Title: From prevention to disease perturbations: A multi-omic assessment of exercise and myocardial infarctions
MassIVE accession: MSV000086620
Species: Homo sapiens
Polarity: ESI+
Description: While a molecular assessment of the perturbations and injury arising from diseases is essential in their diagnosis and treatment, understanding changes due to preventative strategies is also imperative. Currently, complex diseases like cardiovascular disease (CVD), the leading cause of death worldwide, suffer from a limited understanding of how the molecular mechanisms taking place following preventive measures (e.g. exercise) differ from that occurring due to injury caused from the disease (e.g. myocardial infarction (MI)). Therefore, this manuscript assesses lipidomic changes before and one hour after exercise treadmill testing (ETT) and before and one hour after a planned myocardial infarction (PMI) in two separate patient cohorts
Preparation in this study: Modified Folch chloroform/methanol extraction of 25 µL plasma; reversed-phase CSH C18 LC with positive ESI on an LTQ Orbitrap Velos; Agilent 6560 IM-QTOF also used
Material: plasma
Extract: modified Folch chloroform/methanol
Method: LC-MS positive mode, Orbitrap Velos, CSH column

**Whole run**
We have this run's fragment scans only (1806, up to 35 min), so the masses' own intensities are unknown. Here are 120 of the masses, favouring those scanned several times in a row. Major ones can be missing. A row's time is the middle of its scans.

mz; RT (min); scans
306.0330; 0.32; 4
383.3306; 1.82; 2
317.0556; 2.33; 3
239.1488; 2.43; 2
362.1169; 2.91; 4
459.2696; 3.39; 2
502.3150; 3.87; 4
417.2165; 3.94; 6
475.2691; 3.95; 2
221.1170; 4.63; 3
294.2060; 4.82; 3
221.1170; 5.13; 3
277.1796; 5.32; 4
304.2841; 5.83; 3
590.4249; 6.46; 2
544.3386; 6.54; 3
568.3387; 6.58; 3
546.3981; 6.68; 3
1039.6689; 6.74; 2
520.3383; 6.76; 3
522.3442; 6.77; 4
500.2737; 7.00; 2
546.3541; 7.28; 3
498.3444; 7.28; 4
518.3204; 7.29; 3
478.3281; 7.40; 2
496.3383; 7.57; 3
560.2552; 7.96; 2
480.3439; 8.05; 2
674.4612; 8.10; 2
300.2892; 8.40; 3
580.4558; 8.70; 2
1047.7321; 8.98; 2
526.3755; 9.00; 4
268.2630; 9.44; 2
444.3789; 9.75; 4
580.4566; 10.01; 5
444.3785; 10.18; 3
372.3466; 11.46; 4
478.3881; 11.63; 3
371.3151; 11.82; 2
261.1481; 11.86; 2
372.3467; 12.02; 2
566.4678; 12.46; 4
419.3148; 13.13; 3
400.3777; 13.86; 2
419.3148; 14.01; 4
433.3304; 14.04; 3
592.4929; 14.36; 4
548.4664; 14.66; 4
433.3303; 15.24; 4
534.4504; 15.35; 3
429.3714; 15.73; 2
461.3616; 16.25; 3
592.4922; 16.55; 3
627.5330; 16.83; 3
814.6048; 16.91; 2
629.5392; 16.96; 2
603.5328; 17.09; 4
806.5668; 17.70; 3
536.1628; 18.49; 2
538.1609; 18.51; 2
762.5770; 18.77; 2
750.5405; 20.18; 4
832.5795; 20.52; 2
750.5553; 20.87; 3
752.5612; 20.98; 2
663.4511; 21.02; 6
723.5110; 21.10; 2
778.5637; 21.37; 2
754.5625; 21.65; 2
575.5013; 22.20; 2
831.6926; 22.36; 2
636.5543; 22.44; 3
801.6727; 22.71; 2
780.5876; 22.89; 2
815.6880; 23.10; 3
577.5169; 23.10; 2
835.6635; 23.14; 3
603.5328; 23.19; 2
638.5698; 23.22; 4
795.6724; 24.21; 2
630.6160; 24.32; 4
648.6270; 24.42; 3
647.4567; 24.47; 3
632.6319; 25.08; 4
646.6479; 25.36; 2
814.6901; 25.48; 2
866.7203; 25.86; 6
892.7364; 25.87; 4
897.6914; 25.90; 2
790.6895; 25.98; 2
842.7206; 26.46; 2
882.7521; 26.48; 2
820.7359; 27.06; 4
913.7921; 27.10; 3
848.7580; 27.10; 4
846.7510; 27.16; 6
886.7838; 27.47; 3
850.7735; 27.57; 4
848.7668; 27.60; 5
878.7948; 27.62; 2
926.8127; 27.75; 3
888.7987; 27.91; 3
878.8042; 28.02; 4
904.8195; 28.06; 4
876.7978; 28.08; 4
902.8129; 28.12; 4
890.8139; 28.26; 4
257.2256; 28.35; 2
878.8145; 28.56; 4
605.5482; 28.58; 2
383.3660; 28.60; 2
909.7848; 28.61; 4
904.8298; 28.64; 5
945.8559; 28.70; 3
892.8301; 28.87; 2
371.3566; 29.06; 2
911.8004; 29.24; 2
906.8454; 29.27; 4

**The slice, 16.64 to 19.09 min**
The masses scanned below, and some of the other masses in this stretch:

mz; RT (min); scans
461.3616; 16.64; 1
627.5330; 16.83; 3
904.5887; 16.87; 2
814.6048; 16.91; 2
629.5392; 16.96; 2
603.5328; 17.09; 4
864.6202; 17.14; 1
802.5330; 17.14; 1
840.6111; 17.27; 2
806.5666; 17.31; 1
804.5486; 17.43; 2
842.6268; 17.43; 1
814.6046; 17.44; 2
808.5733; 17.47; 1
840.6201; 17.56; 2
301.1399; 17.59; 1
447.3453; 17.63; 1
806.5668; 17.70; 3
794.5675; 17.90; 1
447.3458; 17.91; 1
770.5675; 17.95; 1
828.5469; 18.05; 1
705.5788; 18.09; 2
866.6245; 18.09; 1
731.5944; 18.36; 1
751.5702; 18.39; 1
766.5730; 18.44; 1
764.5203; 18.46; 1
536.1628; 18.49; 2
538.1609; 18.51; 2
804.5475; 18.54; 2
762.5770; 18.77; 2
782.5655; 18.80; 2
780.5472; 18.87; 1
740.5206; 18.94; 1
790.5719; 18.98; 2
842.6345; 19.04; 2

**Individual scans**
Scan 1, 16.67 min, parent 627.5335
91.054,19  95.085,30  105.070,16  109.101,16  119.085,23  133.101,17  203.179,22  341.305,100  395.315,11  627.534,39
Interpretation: Ion formula probably C41H71O4+.
Peak formulas, by exact mass: 91.054: C7H7+; 95.085: C7H11+; 105.070: C8H9+; 109.101: C8H13+; 119.085: C9H11+; 133.101: C10H13+; 203.179: C15H23+; 341.305: C21H41O3+; 395.315: C24H43O4+; 627.534: precursor

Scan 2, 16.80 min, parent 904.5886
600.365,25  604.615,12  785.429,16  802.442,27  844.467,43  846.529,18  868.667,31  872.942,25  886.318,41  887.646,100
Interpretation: Ion formula probably C47H87NO13P+. Much of the strong signal is not assigned to this ion.

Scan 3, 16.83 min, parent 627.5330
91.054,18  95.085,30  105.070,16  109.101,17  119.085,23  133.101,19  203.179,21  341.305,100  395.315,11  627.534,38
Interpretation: Ion formula probably C41H71O4+.
Peak formulas, by exact mass: 91.054: C7H7+; 95.085: C7H11+; 105.070: C8H9+; 109.101: C8H13+; 119.085: C9H11+; 133.101: C10H13+; 203.179: C15H23+; 341.305: C21H41O3+; 395.315: C24H43O4+; 627.534: precursor

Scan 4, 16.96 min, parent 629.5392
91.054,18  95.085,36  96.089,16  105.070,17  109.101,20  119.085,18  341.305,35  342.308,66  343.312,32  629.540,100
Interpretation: Ion formula probably C41H71O4+. Likely class: Glycerolipids. What was isolated is the M+2 isotope of that ion.

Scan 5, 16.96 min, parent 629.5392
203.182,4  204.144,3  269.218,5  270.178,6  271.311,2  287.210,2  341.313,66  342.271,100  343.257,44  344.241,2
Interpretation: Ion formula probably C41H71O4+. What was isolated is the M+2 isotope of that ion.

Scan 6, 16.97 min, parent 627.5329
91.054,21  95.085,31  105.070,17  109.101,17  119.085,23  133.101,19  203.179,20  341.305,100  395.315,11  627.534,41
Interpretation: Ion formula probably C41H71O4+.
Peak formulas, by exact mass: 91.054: C7H7+; 95.085: C7H11+; 105.070: C8H9+; 109.101: C8H13+; 119.085: C9H11+; 133.101: C10H13+; 203.179: C15H23+; 341.305: C21H41O3+; 395.315: C24H43O4+; 627.534: precursor

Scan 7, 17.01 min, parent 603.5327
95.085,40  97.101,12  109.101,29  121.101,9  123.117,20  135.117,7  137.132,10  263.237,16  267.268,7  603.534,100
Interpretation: C39H71O4+; most likely C39H72O5 as [M+H-H2O]+. No structure assigned.
Peak formulas, by exact mass: 95.085: C7H11+; 97.101: C7H13+; 109.101: C8H13+; 121.101: C9H13+; 123.117: C9H15+; 135.117: C10H15+; 137.132: C10H17+; 263.237: C18H31O+; 267.268: C18H35O+; 603.534: precursor

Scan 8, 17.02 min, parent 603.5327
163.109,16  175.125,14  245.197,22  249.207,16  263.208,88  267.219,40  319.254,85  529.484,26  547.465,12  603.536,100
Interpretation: The ion is C39H71O4+. A better scan would help confirm this. Much of the strong signal is not assigned to this ion.

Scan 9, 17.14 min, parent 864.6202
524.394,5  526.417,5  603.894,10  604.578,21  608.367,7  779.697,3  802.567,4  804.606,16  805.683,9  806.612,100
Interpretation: Ion formula probably C46H90NO11S+. A better scan would help confirm this.

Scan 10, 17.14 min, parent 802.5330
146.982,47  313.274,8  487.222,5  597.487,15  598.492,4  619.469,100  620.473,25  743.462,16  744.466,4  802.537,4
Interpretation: C44H78NNaO8P+; most likely C44H78NO8P as [M+Na]+. No structure assigned.
Peak formulas, by exact mass: 146.982: C2H5NaO4P+; 313.274: C19H37O3+; 487.222: C25H37NaO6P+; 597.487: C39H65O4+; 743.462: C41H69NaO8P+ (loss of C3H9N); 802.537: precursor

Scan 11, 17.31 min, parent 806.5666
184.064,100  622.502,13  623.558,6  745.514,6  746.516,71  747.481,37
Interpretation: Ion formula probably C46H81NO8P+. A better scan would help confirm this.

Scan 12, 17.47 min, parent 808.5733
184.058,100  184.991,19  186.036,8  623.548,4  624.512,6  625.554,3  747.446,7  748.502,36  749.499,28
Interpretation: Ion formula probably C46H81NO8P+. What was isolated is the M+2 isotope of that ion.

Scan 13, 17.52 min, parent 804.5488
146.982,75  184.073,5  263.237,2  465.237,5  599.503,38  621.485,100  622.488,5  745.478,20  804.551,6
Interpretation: C44H80NNaO8P+; most likely C44H80NO8P as [M+Na]+. No structure assigned.
Peak formulas, by exact mass: 146.982: C2H5NaO4P+; 465.237: C23H39NaO6P+; 745.478: C41H71NaO8P+ (loss of C3H9N); 804.551: precursor

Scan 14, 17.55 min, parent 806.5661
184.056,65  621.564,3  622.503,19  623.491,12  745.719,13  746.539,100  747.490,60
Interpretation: Ion formula probably C46H81NO8P+.

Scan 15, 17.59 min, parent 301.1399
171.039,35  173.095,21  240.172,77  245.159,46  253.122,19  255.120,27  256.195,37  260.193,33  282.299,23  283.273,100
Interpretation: Ion formula probably C16H22NaO4+. A better scan would help confirm this.

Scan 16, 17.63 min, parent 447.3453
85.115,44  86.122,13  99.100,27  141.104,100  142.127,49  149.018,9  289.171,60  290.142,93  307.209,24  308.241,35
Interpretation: Ion formula probably C28H47O4+. A better scan would help confirm this. Much of the strong signal is not assigned to this ion.

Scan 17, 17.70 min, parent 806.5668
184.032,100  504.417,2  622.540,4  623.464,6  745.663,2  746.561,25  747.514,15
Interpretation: Ion formula probably C46H81NO8P+. A better scan would help confirm this.

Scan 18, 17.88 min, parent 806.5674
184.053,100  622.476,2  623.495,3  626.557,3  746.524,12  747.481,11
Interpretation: Ion formula probably C46H81NO8P+. A better scan would help confirm this.

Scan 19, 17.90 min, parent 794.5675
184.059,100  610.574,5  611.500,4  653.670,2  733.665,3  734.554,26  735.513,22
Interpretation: C45H81NO8P+; most likely C45H80NO8P as [M+H]+. No structure assigned. Likely class: Glycerophospholipids. A better scan would help confirm this.
Peak formulas, by exact mass: 184.059: C8H10NO4+; 610.574: C38H76NO4+

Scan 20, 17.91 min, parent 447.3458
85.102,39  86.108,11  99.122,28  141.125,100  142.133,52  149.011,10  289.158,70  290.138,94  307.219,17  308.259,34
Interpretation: Ion formula probably C28H47O4+. A better scan would help confirm this. Much of the strong signal is not assigned to this ion.

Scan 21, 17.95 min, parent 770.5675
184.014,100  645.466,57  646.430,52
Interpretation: Ion formula probably C43H81NO8P+. Much of the strong signal is not assigned to this ion.

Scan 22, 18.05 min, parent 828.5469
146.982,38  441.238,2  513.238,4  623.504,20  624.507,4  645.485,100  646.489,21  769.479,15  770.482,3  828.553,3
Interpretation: C46H80NNaO8P+; most likely C46H80NO8P as [M+Na]+. No structure assigned. Likely class: Glycerophospholipids.
Peak formulas, by exact mass: 146.982: C2H5NaO4P+; 513.238: C27H39NaO6P+; 623.504: C41H67O4+; 769.479: C43H71NaO8P+ (loss of C3H9N); 828.553: precursor

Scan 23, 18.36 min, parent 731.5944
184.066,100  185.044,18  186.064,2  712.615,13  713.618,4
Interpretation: Ion formula probably C41H82N2O6P+. What was isolated is the M+2 isotope of that ion.

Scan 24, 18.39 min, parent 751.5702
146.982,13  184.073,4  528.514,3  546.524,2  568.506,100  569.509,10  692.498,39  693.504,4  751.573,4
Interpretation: C41H81N2NaO6P+; most likely C41H81N2O6P as [M+Na]+. No structure assigned.
Peak formulas, by exact mass: 146.982: C2H5NaO4P+; 692.498: C38H72NNaO6P+ (loss of C3H9N); 751.573: precursor

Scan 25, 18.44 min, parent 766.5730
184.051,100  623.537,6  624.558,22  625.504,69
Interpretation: Ion formula probably C44H81NO7P+. A better scan would help confirm this.

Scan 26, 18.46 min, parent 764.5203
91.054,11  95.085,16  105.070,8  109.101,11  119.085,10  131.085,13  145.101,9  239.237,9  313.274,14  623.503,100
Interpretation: The ion is C43H75NO8P+.
Peak formulas, by exact mass: 91.054: C7H7+; 95.085: C7H11+; 105.070: C8H9+; 109.101: C8H13+; 119.085: C9H11+; 131.085: C10H11+; 145.101: C11H13+; 239.237: C16H31O+; 313.274: C19H37O3+; 623.503: C41H67O4+

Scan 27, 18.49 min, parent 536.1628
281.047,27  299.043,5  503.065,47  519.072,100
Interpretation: Likely siloxane background ion. A better scan would help confirm this.

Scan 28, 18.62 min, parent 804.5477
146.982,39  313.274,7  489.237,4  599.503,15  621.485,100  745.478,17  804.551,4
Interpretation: C44H80NNaO8P+; most likely C44H80NO8P as [M+Na]+. No structure assigned.
Peak formulas, by exact mass: 146.982: C2H5NaO4P+; 313.274: C19H37O3+; 489.237: C25H39NaO6P+; 599.503: C39H67O4+; 745.478: C41H71NaO8P+ (loss of C3H9N); 804.551: precursor

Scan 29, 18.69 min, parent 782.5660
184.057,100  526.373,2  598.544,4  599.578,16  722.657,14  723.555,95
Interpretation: Ion formula probably C44H81NO8P+. A better scan would help confirm this.

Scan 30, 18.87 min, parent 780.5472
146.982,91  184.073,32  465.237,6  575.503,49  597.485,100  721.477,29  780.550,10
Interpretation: C42H80NNaO8P+; most likely C42H80NO8P as [M+Na]+. No structure assigned. Likely class: Glycerophospholipids.
Peak formulas, by exact mass: 146.982: C2H5NaO4P+; 465.237: C23H39NaO6P+; 575.503: C37H67O4+; 721.477: C39H71NaO8P+ (loss of C3H9N); 780.550: precursor

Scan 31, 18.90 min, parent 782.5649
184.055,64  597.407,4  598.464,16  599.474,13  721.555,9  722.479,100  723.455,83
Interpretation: Ion formula probably C44H81NO8P+. A better scan would help confirm this. Much of the strong signal is not assigned to this ion.

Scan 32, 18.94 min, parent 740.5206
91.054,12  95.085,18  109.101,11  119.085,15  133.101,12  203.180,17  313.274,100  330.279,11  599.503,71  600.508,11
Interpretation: PE 36:4, C41H74NO8P, [M+H]+; phosphatidylethanolamine by its class-specific fragments.
Peak formulas, by exact mass: 91.054: C7H7+; 95.085: C7H11+; 109.101: C8H13+; 119.085: C9H11+; 133.101: C10H13+; 203.180: C15H23+; 313.274: C19H37O3+; 330.279: C22H36NO+; 599.503: C39H67O4+

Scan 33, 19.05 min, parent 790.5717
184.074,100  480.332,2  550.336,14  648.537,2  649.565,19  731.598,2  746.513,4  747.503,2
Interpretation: Lipid: PC O-38:7 (C46H80NO7P, [M+H]+).
Peak formulas, by exact mass: 649.565: C41H78O3P+

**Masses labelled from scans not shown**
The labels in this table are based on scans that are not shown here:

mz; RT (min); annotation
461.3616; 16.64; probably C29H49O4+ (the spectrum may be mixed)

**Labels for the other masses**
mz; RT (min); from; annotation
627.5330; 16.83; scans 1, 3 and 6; tentatively C41H71O4+
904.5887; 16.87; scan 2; tentatively C47H87NO13P+ (the spectrum may be mixed)
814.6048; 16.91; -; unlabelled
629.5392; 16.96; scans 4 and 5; perhaps an isotope peak of C41H71O4+
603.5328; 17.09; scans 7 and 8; probably C39H72O5 [M+H-H2O]+
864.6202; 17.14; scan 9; tentatively C46H90NO11S+
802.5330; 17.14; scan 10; probably C44H78NO8P [M+Na]+
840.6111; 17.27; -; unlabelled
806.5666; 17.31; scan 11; tentatively C46H81NO8P+
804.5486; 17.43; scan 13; probably C44H80NO8P [M+Na]+
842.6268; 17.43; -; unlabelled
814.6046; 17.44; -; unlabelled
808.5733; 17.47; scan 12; perhaps an isotope peak of C46H81NO8P+
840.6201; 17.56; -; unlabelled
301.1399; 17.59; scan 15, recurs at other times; tentatively C16H22NaO4+ (perhaps background, or a peak's tail)
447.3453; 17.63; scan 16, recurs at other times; tentatively C28H47O4+ (the spectrum may be mixed) (perhaps background, or a peak's tail)
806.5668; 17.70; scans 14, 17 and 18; tentatively C46H81NO8P+
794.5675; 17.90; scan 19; probably C45H80NO8P [M+H]+
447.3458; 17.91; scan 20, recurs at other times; tentatively C28H47O4+ (the spectrum may be mixed) (perhaps background, or a peak's tail)
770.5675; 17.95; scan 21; tentatively C43H81NO8P+ (the spectrum may be mixed)
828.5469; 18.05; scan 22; probably C46H80NO8P [M+Na]+
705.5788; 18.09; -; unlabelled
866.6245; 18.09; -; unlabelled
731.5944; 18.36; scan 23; perhaps an isotope peak of C41H82N2O6P+
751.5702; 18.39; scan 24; probably C41H81N2O6P [M+Na]+
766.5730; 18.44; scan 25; tentatively C44H81NO7P+
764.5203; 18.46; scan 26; C43H75NO8P+
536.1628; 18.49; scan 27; probably a siloxane background ion
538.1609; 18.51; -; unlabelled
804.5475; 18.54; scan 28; probably C44H80NO8P [M+Na]+
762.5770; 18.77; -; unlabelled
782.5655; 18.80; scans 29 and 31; tentatively C44H81NO8P+
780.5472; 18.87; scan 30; probably C42H80NO8P [M+Na]+
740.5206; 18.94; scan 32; PE 36:4, C41H74NO8P [M+H]+
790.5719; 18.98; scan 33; PC O-38:7, C46H80NO7P [M+H]+
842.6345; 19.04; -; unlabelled